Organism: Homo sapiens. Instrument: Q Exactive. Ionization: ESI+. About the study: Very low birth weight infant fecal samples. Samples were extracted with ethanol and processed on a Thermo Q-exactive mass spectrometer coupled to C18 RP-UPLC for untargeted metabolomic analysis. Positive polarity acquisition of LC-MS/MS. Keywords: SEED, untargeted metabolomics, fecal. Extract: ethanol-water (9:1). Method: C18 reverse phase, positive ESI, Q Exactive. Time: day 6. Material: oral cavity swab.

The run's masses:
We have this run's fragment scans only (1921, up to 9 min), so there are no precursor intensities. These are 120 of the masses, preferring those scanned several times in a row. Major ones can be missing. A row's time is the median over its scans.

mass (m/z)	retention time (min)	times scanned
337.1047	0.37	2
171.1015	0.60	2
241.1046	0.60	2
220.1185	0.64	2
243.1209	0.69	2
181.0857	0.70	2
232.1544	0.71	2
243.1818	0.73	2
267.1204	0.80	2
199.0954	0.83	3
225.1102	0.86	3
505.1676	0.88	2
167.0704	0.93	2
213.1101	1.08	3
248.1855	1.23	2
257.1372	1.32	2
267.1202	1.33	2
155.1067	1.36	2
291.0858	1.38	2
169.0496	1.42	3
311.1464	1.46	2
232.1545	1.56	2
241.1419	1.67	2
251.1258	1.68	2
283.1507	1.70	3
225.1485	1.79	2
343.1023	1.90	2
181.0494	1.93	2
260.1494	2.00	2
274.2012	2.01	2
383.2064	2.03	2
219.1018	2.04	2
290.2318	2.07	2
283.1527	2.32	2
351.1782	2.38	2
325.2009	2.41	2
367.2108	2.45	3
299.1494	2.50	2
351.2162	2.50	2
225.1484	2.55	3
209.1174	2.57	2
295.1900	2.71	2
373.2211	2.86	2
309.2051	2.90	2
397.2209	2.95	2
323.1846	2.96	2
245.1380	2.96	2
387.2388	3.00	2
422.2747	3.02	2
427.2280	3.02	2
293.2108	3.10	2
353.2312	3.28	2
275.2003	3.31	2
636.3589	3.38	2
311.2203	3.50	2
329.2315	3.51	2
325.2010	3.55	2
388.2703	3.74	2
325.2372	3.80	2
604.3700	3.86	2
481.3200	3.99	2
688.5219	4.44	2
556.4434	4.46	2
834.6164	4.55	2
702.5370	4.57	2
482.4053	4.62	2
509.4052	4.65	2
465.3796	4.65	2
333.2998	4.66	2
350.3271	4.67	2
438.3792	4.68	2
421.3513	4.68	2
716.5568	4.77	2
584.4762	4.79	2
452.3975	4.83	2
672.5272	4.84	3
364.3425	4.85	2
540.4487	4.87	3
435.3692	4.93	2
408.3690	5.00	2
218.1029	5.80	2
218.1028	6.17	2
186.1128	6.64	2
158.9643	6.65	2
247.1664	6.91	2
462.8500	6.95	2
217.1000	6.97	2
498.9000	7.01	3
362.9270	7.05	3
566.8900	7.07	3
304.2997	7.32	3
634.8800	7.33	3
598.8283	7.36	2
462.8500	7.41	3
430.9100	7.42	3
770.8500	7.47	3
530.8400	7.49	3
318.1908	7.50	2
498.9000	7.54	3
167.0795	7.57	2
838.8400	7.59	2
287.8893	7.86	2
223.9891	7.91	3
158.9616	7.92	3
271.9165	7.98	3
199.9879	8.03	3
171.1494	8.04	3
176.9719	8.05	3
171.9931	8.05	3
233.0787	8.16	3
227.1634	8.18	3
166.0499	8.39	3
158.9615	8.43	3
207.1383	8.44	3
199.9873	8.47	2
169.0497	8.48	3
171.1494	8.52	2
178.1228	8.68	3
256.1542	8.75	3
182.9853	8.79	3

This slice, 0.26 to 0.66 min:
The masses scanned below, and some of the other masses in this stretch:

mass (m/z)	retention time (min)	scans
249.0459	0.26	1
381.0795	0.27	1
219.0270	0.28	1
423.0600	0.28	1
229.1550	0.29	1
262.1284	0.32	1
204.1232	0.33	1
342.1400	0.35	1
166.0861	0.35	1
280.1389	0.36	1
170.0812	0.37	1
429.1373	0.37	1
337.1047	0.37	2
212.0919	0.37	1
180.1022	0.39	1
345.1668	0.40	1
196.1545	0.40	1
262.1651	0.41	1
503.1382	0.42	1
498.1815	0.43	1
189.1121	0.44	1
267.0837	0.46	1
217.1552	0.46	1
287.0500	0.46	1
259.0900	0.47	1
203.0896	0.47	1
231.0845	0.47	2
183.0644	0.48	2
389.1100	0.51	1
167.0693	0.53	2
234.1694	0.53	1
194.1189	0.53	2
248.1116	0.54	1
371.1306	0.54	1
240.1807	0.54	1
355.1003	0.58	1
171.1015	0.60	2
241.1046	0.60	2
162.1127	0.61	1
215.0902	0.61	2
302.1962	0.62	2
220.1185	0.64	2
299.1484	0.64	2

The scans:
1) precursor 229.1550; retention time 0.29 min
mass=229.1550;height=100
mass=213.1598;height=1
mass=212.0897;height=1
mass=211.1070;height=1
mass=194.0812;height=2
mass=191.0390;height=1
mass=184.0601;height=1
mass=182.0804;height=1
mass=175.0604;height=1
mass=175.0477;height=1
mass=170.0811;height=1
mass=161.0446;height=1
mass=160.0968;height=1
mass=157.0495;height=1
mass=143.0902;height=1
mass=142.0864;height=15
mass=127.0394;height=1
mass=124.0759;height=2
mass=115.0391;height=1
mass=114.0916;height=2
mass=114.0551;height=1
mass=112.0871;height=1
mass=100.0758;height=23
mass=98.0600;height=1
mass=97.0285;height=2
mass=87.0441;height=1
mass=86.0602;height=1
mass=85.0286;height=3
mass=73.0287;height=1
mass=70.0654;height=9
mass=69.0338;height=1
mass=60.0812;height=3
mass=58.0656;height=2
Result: Composition C11H21N2O3+; not identified further.
Peaks: 58.0656 C3H8N+ (C8H13NO3 lost) | 60.0812 C3H10N+ (C8H11NO3 lost) | 70.0654 C4H8N+ (C7H13NO3 lost) | 73.0287 C3H5O2+ (C8H16N2O lost) | 85.0286 C4H5O2+ (C7H16N2O lost) | 86.0602 C4H8NO+ (C7H13NO2 lost) | 87.0441 C4H7O2+ (C7H14N2O lost) | 97.0285 C5H5O2+ (C6H16N2O lost) | 98.0600 C5H8NO+ (C6H13NO2 lost) | 100.0758 C5H10NO+ (C6H11NO2 lost) | 114.0551 C5H8NO2+ (C6H13NO lost) | 114.0916 C6H12NO+ (C5H9NO2 lost) | 124.0759 C7H10NO+ (C4H11NO2 lost) | 127.0394 C6H7O3+ (C5H14N2 lost) | 142.0864 C7H12NO2+ (C4H9NO lost) | 160.0968 C7H14NO3+ (C4H7N lost) | 170.0811 C8H12NO3+ (C3H9N lost) | 229.1550 C11H21N2O3+ precursor
Ranked candidates: 23% Tmap, CC(C(=O)N1CCCC1C(=O)[O-])[N+](C)(C)C as [M]+ | 3% C[N+](C)(C)CCC(=O)N1CCCC1C(=O)O as [M]+ (in silico) | 74% none of these

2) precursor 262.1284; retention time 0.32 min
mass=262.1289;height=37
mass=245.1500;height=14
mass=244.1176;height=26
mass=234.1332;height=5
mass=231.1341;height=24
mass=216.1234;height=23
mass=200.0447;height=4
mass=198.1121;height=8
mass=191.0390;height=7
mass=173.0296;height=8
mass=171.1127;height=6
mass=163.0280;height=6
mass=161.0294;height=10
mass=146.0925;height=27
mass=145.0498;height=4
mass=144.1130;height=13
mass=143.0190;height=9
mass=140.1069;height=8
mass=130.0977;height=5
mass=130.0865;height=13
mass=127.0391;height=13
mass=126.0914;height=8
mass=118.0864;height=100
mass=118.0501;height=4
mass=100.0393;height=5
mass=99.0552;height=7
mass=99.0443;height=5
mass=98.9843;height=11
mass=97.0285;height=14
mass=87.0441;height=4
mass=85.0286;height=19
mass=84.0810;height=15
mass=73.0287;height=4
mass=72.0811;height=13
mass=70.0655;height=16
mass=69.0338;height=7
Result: Composition C11H20NO6+; not identified further. Class: Carboxylic acids and derivatives.
Peaks: 69.0338 C4H5O+ (C7H15NO5 lost) | 70.0655 C4H8N+ (C7H12O6 lost) | 72.0811 C4H10N+ (C7H10O6 lost) | 73.0287 C3H5O2+ (C8H15NO4 lost) | 84.0810 C5H10N+ (C6H10O6 lost) | 85.0286 C4H5O2+ (C7H15NO4 lost) | 97.0285 C5H5O2+ (C6H15NO4 lost) | 99.0443 C5H7O2+ (C6H13NO4 lost) | 100.0393 C4H6NO2+ (C7H14O4 lost) | 118.0864 C5H12NO2+ (C6H8O4 lost) | 126.0914 C7H12NO+ (C4H8O5 lost) | 127.0391 C6H7O3+ (C5H13NO3 lost) | 130.0865 C6H12NO2+ (C5H8O4 lost) | 140.1069 C8H14NO+ (C3H6O5 lost) | 145.0498 C6H9O4+ (C5H11NO2 lost) | 198.1121 C10H16NO3+ (CH2O2 + H2O lost) | 216.1234 C10H18NO4+ (CH2O2 lost) | 234.1332 C10H20NO5+ (CO lost) | 244.1176 C11H18NO5+ (H2O lost) | 262.1289 C11H20NO6+ precursor

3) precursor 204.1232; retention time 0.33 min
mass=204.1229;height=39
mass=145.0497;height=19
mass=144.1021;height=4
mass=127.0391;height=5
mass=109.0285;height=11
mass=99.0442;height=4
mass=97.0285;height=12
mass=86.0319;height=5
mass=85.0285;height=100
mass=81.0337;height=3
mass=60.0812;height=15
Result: [M]+ of Acetylcarnitine (C9H18NO4); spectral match. CC(=O)OC(CC(=O)O)C[N+](C)(C)C.
Peaks: 60.0812 C3H10N+ protonated trimethylamine | 85.0285 C4H5O2+ acylcarnitine marker | 144.1021 C7H14NO2+ (C2H4O2 lost) | 145.0497 C6H9O4+ (C3H9N lost) | 204.1229 C9H18NO4+ precursor

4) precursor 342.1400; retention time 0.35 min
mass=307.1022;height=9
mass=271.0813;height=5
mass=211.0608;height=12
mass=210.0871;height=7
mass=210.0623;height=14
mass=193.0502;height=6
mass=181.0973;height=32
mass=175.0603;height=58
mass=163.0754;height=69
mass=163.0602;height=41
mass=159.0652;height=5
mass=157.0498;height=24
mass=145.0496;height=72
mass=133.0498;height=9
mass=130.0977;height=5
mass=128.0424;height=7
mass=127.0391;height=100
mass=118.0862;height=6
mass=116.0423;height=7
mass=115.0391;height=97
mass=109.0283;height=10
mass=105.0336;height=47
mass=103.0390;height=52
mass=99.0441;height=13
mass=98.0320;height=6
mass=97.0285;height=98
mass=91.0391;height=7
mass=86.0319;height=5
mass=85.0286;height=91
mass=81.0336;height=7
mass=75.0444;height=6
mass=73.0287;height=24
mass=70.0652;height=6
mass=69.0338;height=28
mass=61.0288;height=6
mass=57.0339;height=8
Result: Likely formula C12H20O10 ([M+NH4]+, ion C12H24NO10+).
Peaks: 57.0339 C3H5O+ | 61.0288 C2H5O2+ | 69.0338 C4H5O+ | 73.0287 C3H5O2+ | 75.0444 C3H7O2+ | 81.0336 C5H5O+ | 85.0286 C4H5O2+ | 91.0391 C3H7O3+ | 97.0285 C5H5O2+ | 99.0441 C5H7O2+ | 103.0390 C4H7O3+ | 105.0336 C7H5O+ | 109.0283 C6H5O2+ | 115.0391 C5H7O3+ | 127.0391 C6H7O3+ | 133.0498 C5H9O4+ | 145.0496 C6H9O4+ (C6H15NO6 lost) | 157.0498 C7H9O4+ | 159.0652 C7H11O4+ (C5H13NO6 lost) | 163.0602 C6H11O5+ (C6H13NO5 lost) | 163.0754 C10H11O2+ | 175.0603 C7H11O5+ (C5H13NO5 lost) | 193.0502 C10H9O4+ | 211.0608 C10H11O5+ | 271.0813 C12H15O7+ | 307.1022 C12H19O9+ (H2O + NH3 lost)

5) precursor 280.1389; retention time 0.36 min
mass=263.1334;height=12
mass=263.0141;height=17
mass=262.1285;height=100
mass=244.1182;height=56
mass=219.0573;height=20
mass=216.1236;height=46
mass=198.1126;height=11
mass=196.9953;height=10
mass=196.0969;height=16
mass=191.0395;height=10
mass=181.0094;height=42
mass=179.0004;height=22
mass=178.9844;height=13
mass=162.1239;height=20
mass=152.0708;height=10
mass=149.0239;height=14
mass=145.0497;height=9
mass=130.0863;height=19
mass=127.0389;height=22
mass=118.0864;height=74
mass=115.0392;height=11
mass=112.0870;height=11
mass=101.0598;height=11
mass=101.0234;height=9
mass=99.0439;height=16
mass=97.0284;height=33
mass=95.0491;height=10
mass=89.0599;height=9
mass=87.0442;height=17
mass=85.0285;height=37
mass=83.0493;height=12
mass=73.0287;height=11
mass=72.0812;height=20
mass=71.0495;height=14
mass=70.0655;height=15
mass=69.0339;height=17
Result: Likely formula C11H21NO7 ([M+H]+, ion C11H22NO7+).
Peaks: 69.0339 C4H5O+ | 70.0655 C4H8N+ | 71.0495 C4H7O+ | 72.0812 C4H10N+ | 73.0287 C3H5O2+ | 83.0493 C5H7O+ (C6H15NO6 lost) | 85.0285 C4H5O2+ (C7H17NO5 lost) | 87.0442 C4H7O2+ (C7H15NO5 lost) | 89.0599 C4H9O2+ (C7H13NO5 lost) | 95.0491 C6H7O+ | 97.0284 C5H5O2+ | 99.0439 C5H7O2+ (C6H15NO5 lost) | 101.0234 C4H5O3+ (C7H17NO4 lost) | 101.0598 C5H9O2+ (C6H13NO5 lost) | 115.0392 C5H7O3+ (C6H15NO4 lost) | 118.0864 C5H12NO2+ (C6H10O5 lost) | 127.0389 C6H7O3+ | 130.0863 C6H12NO2+ (C5H10O5 lost) | 145.0497 C6H9O4+ (C5H13NO3 lost) | 149.0239 C8H5O3+ | 152.0708 C8H10NO2+ | 196.0969 C10H14NO3+ | 198.1126 C10H16NO3+ | 216.1236 C10H18NO4+ (CH2O2 + H2O lost) | 244.1182 C11H18NO5+ (2 H2O lost) | 262.1285 C11H20NO6+ (H2O lost)
Ranked candidates for C11H21NO7 [M+H]+: 26% CC(C)C(N)C(=O)OCC(=O)C(O)C(O)C(O)CO | 7% CC(C)C(N)C(=O)OCC1(O)OC(CO)C(O)C1O | 7% CC(C)C(N)C(=O)OC(C(O)C=O)C(O)C(O)CO | 5% N-(1-Deoxy-1-fructosyl)valine, CC(C)C(NCC1(O)OC(CO)C(O)C1O)C(=O)O | 5% CC(C)C(N)C(=O)OC(C=O)C(O)C(O)C(O)CO | 50% none of these

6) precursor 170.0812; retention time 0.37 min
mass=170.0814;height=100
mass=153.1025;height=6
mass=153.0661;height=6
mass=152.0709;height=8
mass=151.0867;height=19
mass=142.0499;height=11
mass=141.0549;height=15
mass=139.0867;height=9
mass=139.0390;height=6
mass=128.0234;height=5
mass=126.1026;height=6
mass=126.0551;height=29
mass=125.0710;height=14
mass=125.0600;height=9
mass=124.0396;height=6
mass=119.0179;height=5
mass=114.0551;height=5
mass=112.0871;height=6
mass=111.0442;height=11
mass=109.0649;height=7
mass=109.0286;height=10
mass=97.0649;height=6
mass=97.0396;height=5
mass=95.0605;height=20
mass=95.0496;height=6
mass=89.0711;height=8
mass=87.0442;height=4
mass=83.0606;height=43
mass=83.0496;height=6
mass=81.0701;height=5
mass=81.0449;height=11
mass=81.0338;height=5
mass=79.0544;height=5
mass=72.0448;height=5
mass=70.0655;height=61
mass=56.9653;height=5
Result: Composition C8H12NO3+; not identified further.
Peaks: 70.0655 C4H8N+ (C4H4O3 lost) | 72.0448 C3H6NO+ (C5H6O2 lost) | 79.0544 C6H7+ (C2H5NO3 lost) | 81.0338 C5H5O+ (C3H7NO2 lost) | 81.0701 C6H9+ (C2H3NO3 lost) | 83.0496 C5H7O+ (C3H5NO2 lost) | 87.0442 C4H7O2+ (C4H5NO lost) | 95.0496 C6H7O+ (C2H5NO2 lost) | 109.0286 C6H5O2+ (C2H7NO lost) | 109.0649 C7H9O+ (CH3NO2 lost) | 111.0442 C6H7O2+ (C2H5NO lost) | 114.0551 C5H8NO2+ (C3H4O lost) | 124.0396 C6H6NO2+ (C2H6O lost) | 125.0600 C7H9O2+ (CH3NO lost) | 126.0551 C6H8NO2+ (C2H4O lost) | 139.0390 C7H7O3+ (CH5N lost) | 141.0549 C7H9O3+ (CH3N lost) | 142.0499 C6H8NO3+ (C2H4 lost) | 152.0709 C8H10NO2+ (H2O lost) | 170.0814 C8H12NO3+ precursor

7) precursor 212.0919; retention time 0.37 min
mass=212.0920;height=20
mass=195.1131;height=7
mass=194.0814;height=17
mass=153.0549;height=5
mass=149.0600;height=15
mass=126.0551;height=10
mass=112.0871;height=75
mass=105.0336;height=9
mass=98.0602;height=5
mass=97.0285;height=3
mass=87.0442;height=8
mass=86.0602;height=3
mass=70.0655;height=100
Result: Composition C10H14NO4+; not identified further.
Peaks: 70.0655 C4H8N+ (C6H6O4 lost) | 87.0442 C4H7O2+ (C6H7NO2 lost) | 98.0602 C5H8NO+ (C5H6O3 lost) | 105.0336 C7H5O+ (C3H9NO3 lost) | 126.0551 C6H8NO2+ (C4H6O2 lost) | 149.0600 C9H9O2+ (CH5NO2 lost) | 153.0549 C8H9O3+ (C2H5NO lost) | 194.0814 C10H12NO3+ (H2O lost) | 212.0920 C10H14NO4+ precursor

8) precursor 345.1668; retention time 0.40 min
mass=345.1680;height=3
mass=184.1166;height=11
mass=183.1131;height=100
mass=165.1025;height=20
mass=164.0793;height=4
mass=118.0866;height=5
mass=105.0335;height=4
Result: Neutral losses: C6H10O5 to 183.1131, C6H12O6 to 165.1025. By mass alone: 165.1025 C9H13N2O+. Candidate ion formulas, none certain: C16H21N6O3+ 0.13. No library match.

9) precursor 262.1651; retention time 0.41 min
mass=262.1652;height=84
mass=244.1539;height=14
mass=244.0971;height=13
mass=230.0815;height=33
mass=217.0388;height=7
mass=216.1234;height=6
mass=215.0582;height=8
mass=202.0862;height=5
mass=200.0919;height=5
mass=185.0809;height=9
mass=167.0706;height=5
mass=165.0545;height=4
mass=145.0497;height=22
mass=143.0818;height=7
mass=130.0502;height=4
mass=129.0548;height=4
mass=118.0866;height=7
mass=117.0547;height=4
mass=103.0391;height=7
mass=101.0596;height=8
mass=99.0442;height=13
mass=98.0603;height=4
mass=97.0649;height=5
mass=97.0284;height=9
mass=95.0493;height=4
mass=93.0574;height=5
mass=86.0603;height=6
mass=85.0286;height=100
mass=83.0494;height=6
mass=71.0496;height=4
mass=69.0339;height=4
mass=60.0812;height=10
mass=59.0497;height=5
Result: Lipid: CAR 5:0;O (C12H23NO5, [M+H]+).
Peaks: 59.0497 C3H7O+ | 60.0812 C3H10N+ | 69.0339 C4H5O+ (C8H19NO4 lost) | 71.0496 C4H7O+ (C8H17NO4 lost) | 83.0494 C5H7O+ (C7H17NO4 lost) | 85.0286 C4H5O2+ (C8H19NO3 lost) | 86.0603 C4H8NO+ (C8H16O4 lost) | 97.0284 C5H5O2+ | 97.0649 C6H9O+ (C6H15NO4 lost) | 98.0603 C5H8NO+ (C7H16O4 lost) | 99.0442 C5H7O2+ (C7H17NO3 lost) | 101.0596 C5H9O2+ (C7H15NO3 lost) | 103.0391 C4H7O3+ (C8H17NO2 lost) | 117.0547 C5H9O3+ (C7H15NO2 lost) | 118.0866 C5H12NO2+ (C7H12O3 lost) | 129.0548 C6H9O3+ (C6H15NO2 lost) | 130.0502 C5H8NO3+ (C7H16O2 lost) | 145.0497 C6H9O4+ (C6H15NO lost) | 167.0706 C9H11O3+ | 185.0809 C9H13O4+ | 200.0919 C9H14NO4+ | 216.1234 C10H18NO4+ (C2H6O lost) | 244.1539 C12H22NO4+ (H2O lost) | 262.1652 C12H24NO5+ precursor

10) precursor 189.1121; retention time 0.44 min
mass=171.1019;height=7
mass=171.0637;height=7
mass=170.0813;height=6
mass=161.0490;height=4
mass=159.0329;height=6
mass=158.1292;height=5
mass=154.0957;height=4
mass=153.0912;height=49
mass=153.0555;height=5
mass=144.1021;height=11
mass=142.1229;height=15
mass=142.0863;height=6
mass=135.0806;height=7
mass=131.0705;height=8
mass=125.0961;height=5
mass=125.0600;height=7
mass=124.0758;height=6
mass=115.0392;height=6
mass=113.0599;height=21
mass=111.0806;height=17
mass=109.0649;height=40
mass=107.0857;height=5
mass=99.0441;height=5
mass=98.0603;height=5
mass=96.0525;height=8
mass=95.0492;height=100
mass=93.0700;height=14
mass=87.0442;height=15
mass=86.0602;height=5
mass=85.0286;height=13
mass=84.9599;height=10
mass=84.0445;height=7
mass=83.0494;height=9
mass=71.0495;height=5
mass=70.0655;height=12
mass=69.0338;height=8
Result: Formula C9H16O4 ([M+H]+), rings plus double bonds: 2. No structure assigned.
Peaks: 69.0338 C4H5O+ (C5H12O3 lost) | 71.0495 C4H7O+ (C5H10O3 lost) | 83.0494 C5H7O+ (C4H10O3 lost) | 85.0286 C4H5O2+ (C5H12O2 lost) | 87.0442 C4H7O2+ (C5H10O2 lost) | 93.0700 C7H9+ | 95.0492 C6H7O+ | 99.0441 C5H7O2+ (C4H10O2 lost) | 107.0857 C8H11+ | 109.0649 C7H9O+ | 111.0806 C7H11O+ (C2H6O3 lost) | 113.0599 C6H9O2+ (C3H8O2 lost) | 115.0392 C5H7O3+ (C4H10O lost) | 125.0600 C7H9O2+ | 125.0961 C8H13O+ (CH2O2 + H2O lost) | 131.0705 C6H11O3+ (C3H6O lost) | 135.0806 C9H11O+ (3 H2O lost) | 153.0912 C9H13O2+ (2 H2O lost) | 171.1019 C9H15O3+ (H2O lost)

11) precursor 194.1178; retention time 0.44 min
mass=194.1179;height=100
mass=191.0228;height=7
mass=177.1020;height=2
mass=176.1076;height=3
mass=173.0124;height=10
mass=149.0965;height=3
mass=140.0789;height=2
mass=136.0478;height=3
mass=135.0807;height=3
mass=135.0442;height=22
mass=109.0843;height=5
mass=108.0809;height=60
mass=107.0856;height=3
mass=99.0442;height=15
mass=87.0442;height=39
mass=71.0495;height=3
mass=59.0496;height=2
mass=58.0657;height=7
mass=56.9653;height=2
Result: Composition C11H16NO2+; not identified further.
Peaks: 58.0657 C3H8N+ (C8H8O2 lost) | 71.0495 C4H7O+ (C7H9NO lost) | 87.0442 C4H7O2+ (C7H9N lost) | 99.0442 C5H7O2+ (C6H9N lost) | 107.0856 C8H11+ (C3H5NO2 lost) | 108.0809 C7H10N+ (C4H6O2 lost) | 135.0442 C8H7O2+ (C3H9N lost) | 135.0807 C9H11O+ (C2H5NO lost) | 149.0965 C10H13O+ (CH3NO lost) | 176.1076 C11H14NO+ (H2O lost) | 194.1179 C11H16NO2+ precursor

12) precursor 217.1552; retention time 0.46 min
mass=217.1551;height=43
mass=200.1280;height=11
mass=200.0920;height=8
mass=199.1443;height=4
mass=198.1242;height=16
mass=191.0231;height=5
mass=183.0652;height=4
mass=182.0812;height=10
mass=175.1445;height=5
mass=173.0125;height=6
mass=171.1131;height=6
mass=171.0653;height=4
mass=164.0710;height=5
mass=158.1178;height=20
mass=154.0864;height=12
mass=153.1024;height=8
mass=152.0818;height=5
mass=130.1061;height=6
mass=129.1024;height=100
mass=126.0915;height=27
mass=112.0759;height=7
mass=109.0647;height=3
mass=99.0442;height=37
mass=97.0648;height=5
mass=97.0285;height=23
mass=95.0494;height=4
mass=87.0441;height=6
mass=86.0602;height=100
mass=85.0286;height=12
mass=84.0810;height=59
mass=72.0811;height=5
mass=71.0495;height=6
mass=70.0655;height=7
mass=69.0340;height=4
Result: Likely formula C10H20N2O3 ([M+H]+, ion C10H21N2O3+).
Peaks: 69.0340 C4H5O+ (C6H16N2O2 lost) | 70.0655 C4H8N+ (C6H13NO3 lost) | 71.0495 C4H7O+ (C6H14N2O2 lost) | 72.0811 C4H10N+ (C6H11NO3 lost) | 84.0810 C5H10N+ (C5H11NO3 lost) | 85.0286 C4H5O2+ (C6H16N2O lost) | 86.0602 C4H8NO+ (C6H13NO2 lost) | 87.0441 C4H7O2+ (C6H14N2O lost) | 95.0494 C6H7O+ | 97.0285 C5H5O2+ | 97.0648 C6H9O+ (C4H12N2O2 lost) | 99.0442 C5H7O2+ (C5H14N2O lost) | 112.0759 C6H10NO+ (C4H11NO2 lost) | 126.0915 C7H12NO+ (C3H9NO2 lost) | 129.1024 C6H13N2O+ (C4H8O2 lost) | 153.1024 C8H13N2O+ | 154.0864 C8H12NO2+ | 158.1178 C8H16NO2+ (C2H5NO lost) | 171.1131 C8H15N2O2+ (C2H6O lost) | 175.1445 C8H19N2O2+ (C2H2O lost) | 200.1280 C10H18NO3+ (NH3 lost) | 217.1551 C10H21N2O3+ precursor

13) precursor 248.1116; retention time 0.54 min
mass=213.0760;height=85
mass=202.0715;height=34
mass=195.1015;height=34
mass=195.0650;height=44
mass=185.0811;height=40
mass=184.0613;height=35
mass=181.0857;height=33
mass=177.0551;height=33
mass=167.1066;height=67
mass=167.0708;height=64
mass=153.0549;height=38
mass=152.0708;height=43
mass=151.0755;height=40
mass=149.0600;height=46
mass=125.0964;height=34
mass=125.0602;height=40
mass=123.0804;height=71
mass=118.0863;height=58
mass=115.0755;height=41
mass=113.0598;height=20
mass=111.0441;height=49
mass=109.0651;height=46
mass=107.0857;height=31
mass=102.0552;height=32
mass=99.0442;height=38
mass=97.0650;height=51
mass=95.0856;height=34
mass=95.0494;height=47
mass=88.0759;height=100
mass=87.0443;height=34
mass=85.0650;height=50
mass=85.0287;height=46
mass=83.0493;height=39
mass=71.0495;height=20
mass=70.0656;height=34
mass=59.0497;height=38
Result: Likely formula C10H17NO6 ([M+H]+, ion C10H18NO6+). This scan alone may not settle the call.
Peaks: 59.0497 C3H7O+ (C7H11NO5 lost) | 70.0656 C4H8N+ (C6H10O6 lost) | 71.0495 C4H7O+ (C6H11NO5 lost) | 83.0493 C5H7O+ (C5H11NO5 lost) | 85.0287 C4H5O2+ (C6H13NO4 lost) | 85.0650 C5H9O+ (C5H9NO5 lost) | 87.0443 C4H7O2+ (C6H11NO4 lost) | 88.0759 C4H10NO+ (C6H8O5 lost) | 95.0494 C6H7O+ (C4H11NO5 lost) | 95.0856 C7H11+ (C3H7NO6 lost) | 97.0650 C6H9O+ (C4H9NO5 lost) | 99.0442 C5H7O2+ (C5H11NO4 lost) | 102.0552 C4H8NO2+ (C6H10O4 lost) | 107.0857 C8H11+ (C2H7NO6 lost) | 109.0651 C7H9O+ (C3H9NO5 lost) | 111.0441 C6H7O2+ (C4H11NO4 lost) | 113.0598 C6H9O2+ (C4H9NO4 lost) | 115.0755 C6H11O2+ (C4H7NO4 lost) | 118.0863 C5H12NO2+ (C5H6O4 lost) | 125.0602 C7H9O2+ (C3H9NO4 lost) | 125.0964 C8H13O+ (C2H5NO5 lost) | 149.0600 C9H9O2+ | 151.0755 C9H11O2+ | 152.0708 C8H10NO2+ | 153.0549 C8H9O3+ | 167.0708 C9H11O3+ | 177.0551 C10H9O3+ | 184.0613 C8H10NO4+ | 185.0811 C9H13O4+ (CH5NO2 lost) | 195.0650 C10H11O4+ (2 H2O + NH3 lost) | 202.0715 C8H12NO5+ (C2H6O lost) | 213.0760 C10H13O5+ (H2O + NH3 lost)

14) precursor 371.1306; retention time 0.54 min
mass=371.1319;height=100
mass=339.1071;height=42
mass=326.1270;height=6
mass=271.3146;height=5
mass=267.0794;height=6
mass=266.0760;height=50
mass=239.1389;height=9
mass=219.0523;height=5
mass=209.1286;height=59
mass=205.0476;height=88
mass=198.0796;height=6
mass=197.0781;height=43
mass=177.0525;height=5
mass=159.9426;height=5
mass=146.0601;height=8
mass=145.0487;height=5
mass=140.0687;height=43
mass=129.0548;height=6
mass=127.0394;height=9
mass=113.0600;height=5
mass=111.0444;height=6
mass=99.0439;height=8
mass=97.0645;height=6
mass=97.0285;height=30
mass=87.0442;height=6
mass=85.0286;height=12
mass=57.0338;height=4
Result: By mass alone: 129.0548 C6H9O3+, 127.0394 C6H7O3+, 113.0600 C6H9O2+, 111.0444 C6H7O2+, 97.0285 C5H5O2+, 87.0442 C4H7O2+, 85.0286 C4H5O2+. Formula: undetermined. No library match.

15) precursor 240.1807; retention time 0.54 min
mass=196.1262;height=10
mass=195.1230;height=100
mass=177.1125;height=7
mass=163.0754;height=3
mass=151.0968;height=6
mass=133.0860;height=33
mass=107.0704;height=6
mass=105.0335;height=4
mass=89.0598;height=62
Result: Likely 3,6,9,12-Tetraoxatetradecan-1-ol, CCOCCOCCOCCOCCO (C10H22O5, [M+NH4]+). Class: Organooxygen compounds.
Peaks: 89.0598 C4H9O2+ | 107.0704 C4H11O3+ (C6H15NO2 lost) | 151.0968 C6H15O4+ (C4H11NO lost) | 177.1125 C8H17O4+ | 195.1230 C8H19O5+ (C2H7N lost)
Ranked candidates for C10H22O5 [M+NH4]+: 73% 3,6,9,12-Tetraoxatetradecan-1-ol, CCOCCOCCOCCOCCO | 27% none of these

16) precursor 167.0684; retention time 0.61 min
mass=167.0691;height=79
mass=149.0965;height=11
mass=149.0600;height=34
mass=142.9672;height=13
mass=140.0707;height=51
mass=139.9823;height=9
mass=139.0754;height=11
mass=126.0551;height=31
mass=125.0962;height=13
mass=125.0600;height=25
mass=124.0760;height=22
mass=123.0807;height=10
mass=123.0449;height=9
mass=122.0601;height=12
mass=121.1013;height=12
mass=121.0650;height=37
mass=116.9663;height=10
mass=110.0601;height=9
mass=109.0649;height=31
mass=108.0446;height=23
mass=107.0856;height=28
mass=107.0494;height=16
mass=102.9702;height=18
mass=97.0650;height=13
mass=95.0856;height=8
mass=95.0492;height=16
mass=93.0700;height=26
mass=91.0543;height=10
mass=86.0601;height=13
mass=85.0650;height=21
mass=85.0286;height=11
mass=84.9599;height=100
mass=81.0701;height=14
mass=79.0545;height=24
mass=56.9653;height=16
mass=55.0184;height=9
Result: By mass alone: 126.0551 C6H8NO2+, 125.0600 C7H9O2+, 123.0449 C7H7O2+, 122.0601 C7H8NO+, 110.0601 C6H8NO+, 109.0649 C7H9O+, 108.0446 C6H6NO+, 107.0856 C8H11+, 97.0650 C6H9O+, 95.0856 C7H11+, 95.0492 C6H7O+, 91.0543 C7H7+, 86.0601 C4H8NO+, 85.0650 C5H9O+, 85.0286 C4H5O2+, 81.0701 C6H9+, 55.0184 C3H3O+. Formula: undetermined. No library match.

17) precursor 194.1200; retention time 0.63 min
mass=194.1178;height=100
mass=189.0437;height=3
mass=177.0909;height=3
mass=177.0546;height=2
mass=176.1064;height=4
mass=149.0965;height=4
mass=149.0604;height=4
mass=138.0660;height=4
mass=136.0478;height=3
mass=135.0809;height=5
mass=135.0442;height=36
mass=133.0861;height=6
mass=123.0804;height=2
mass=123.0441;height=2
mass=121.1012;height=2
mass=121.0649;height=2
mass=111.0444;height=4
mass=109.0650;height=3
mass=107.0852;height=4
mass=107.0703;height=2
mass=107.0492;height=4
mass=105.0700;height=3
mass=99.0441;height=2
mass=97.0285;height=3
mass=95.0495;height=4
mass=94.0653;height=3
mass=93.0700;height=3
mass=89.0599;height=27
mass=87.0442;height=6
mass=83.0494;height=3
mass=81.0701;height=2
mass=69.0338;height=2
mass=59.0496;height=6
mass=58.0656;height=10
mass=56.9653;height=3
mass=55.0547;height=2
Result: Likely formula C11H15NO2 ([M+H]+, ion C11H16NO2+).
Peaks: 55.0547 C4H7+ (C7H9NO2 lost) | 58.0656 C3H8N+ (C8H8O2 lost) | 59.0496 C3H7O+ (C8H9NO lost) | 69.0338 C4H5O+ (C7H11NO lost) | 81.0701 C6H9+ (C5H7NO2 lost) | 83.0494 C5H7O+ (C6H9NO lost) | 87.0442 C4H7O2+ (C7H9N lost) | 93.0700 C7H9+ (C4H7NO2 lost) | 94.0653 C6H8N+ (C5H8O2 lost) | 95.0495 C6H7O+ (C5H9NO lost) | 97.0285 C5H5O2+ (C6H11N lost) | 99.0441 C5H7O2+ (C6H9N lost) | 105.0700 C8H9+ (C3H7NO2 lost) | 107.0492 C7H7O+ (C4H9NO lost) | 107.0852 C8H11+ (C3H5NO2 lost) | 109.0650 C7H9O+ (C4H7NO lost) | 111.0444 C6H7O2+ (C5H9N lost) | 121.0649 C8H9O+ (C3H7NO lost) | 121.1012 C9H13+ (C2H3NO2 lost) | 123.0441 C7H7O2+ (C4H9N lost) | 135.0442 C8H7O2+ (C3H9N lost) | 135.0809 C9H11O+ (C2H5NO lost) | 149.0604 C9H9O2+ (C2H7N lost) | 149.0965 C10H13O+ (CH3NO lost) | 176.1064 C11H14NO+ (H2O lost) | 177.0909 C11H13O2+ (NH3 lost) | 194.1178 C11H16NO2+ precursor

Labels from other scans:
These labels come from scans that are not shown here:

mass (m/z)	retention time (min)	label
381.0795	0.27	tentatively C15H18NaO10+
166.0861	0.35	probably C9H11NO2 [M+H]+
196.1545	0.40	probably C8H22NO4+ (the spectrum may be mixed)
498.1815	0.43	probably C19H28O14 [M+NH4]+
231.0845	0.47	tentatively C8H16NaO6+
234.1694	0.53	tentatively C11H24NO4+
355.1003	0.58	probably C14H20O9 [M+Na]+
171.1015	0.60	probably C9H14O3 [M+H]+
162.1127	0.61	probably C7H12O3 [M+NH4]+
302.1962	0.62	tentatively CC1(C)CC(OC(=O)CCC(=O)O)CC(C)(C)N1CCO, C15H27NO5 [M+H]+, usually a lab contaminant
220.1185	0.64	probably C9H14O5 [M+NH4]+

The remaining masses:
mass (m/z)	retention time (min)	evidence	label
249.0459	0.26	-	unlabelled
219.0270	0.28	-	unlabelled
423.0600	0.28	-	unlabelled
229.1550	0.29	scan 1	C11H21N2O3+
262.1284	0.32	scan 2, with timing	probably [M+H-H2O]+ of the molecule that gives 280.1389 (C11H21NO7)
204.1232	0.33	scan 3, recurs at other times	putatively Acetylcarnitine, C9H18NO4 [M]+ (perhaps background, or a peak's tail)
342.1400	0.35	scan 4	probably C12H20O10 [M+NH4]+
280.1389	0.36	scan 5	probably C11H21NO7 [M+H]+
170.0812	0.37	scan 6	C8H12NO3+
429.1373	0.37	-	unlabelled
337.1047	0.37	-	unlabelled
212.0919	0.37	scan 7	C10H14NO4+
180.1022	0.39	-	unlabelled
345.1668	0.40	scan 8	unlabelled
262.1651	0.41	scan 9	CAR 5:0;O, C12H23NO5 [M+H]+
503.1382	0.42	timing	probably [M+Na]+ of the molecule that gives 498.1815 (C19H28O14)
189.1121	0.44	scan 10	probably C9H16O4 [M+H]+
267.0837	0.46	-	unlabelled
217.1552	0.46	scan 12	probably C10H20N2O3 [M+H]+
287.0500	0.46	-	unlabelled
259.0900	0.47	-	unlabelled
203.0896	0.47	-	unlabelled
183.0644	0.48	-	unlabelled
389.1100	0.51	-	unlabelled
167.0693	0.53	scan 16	unlabelled
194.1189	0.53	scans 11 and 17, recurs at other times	probably C11H15NO2 [M+H]+ (perhaps background, or a peak's tail)
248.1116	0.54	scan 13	probably C10H17NO6 [M+H]+
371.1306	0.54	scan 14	unlabelled
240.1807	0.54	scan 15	likely 3,6,9,12-Tetraoxatetradecan-1-ol, C10H22O5 [M+NH4]+, usually a lab contaminant
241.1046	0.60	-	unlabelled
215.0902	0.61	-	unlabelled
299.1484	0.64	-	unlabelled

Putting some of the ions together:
- At 0.36 min, 2 masses probably come from one molecule, C11H21NO7: 280.1389 [M+H]+ and 262.1284 [M+H-H2O]+.
- At 0.43 min, 2 masses probably come from one molecule, C19H28O14: 498.1815 [M+NH4]+ and 503.1382 [M+Na]+.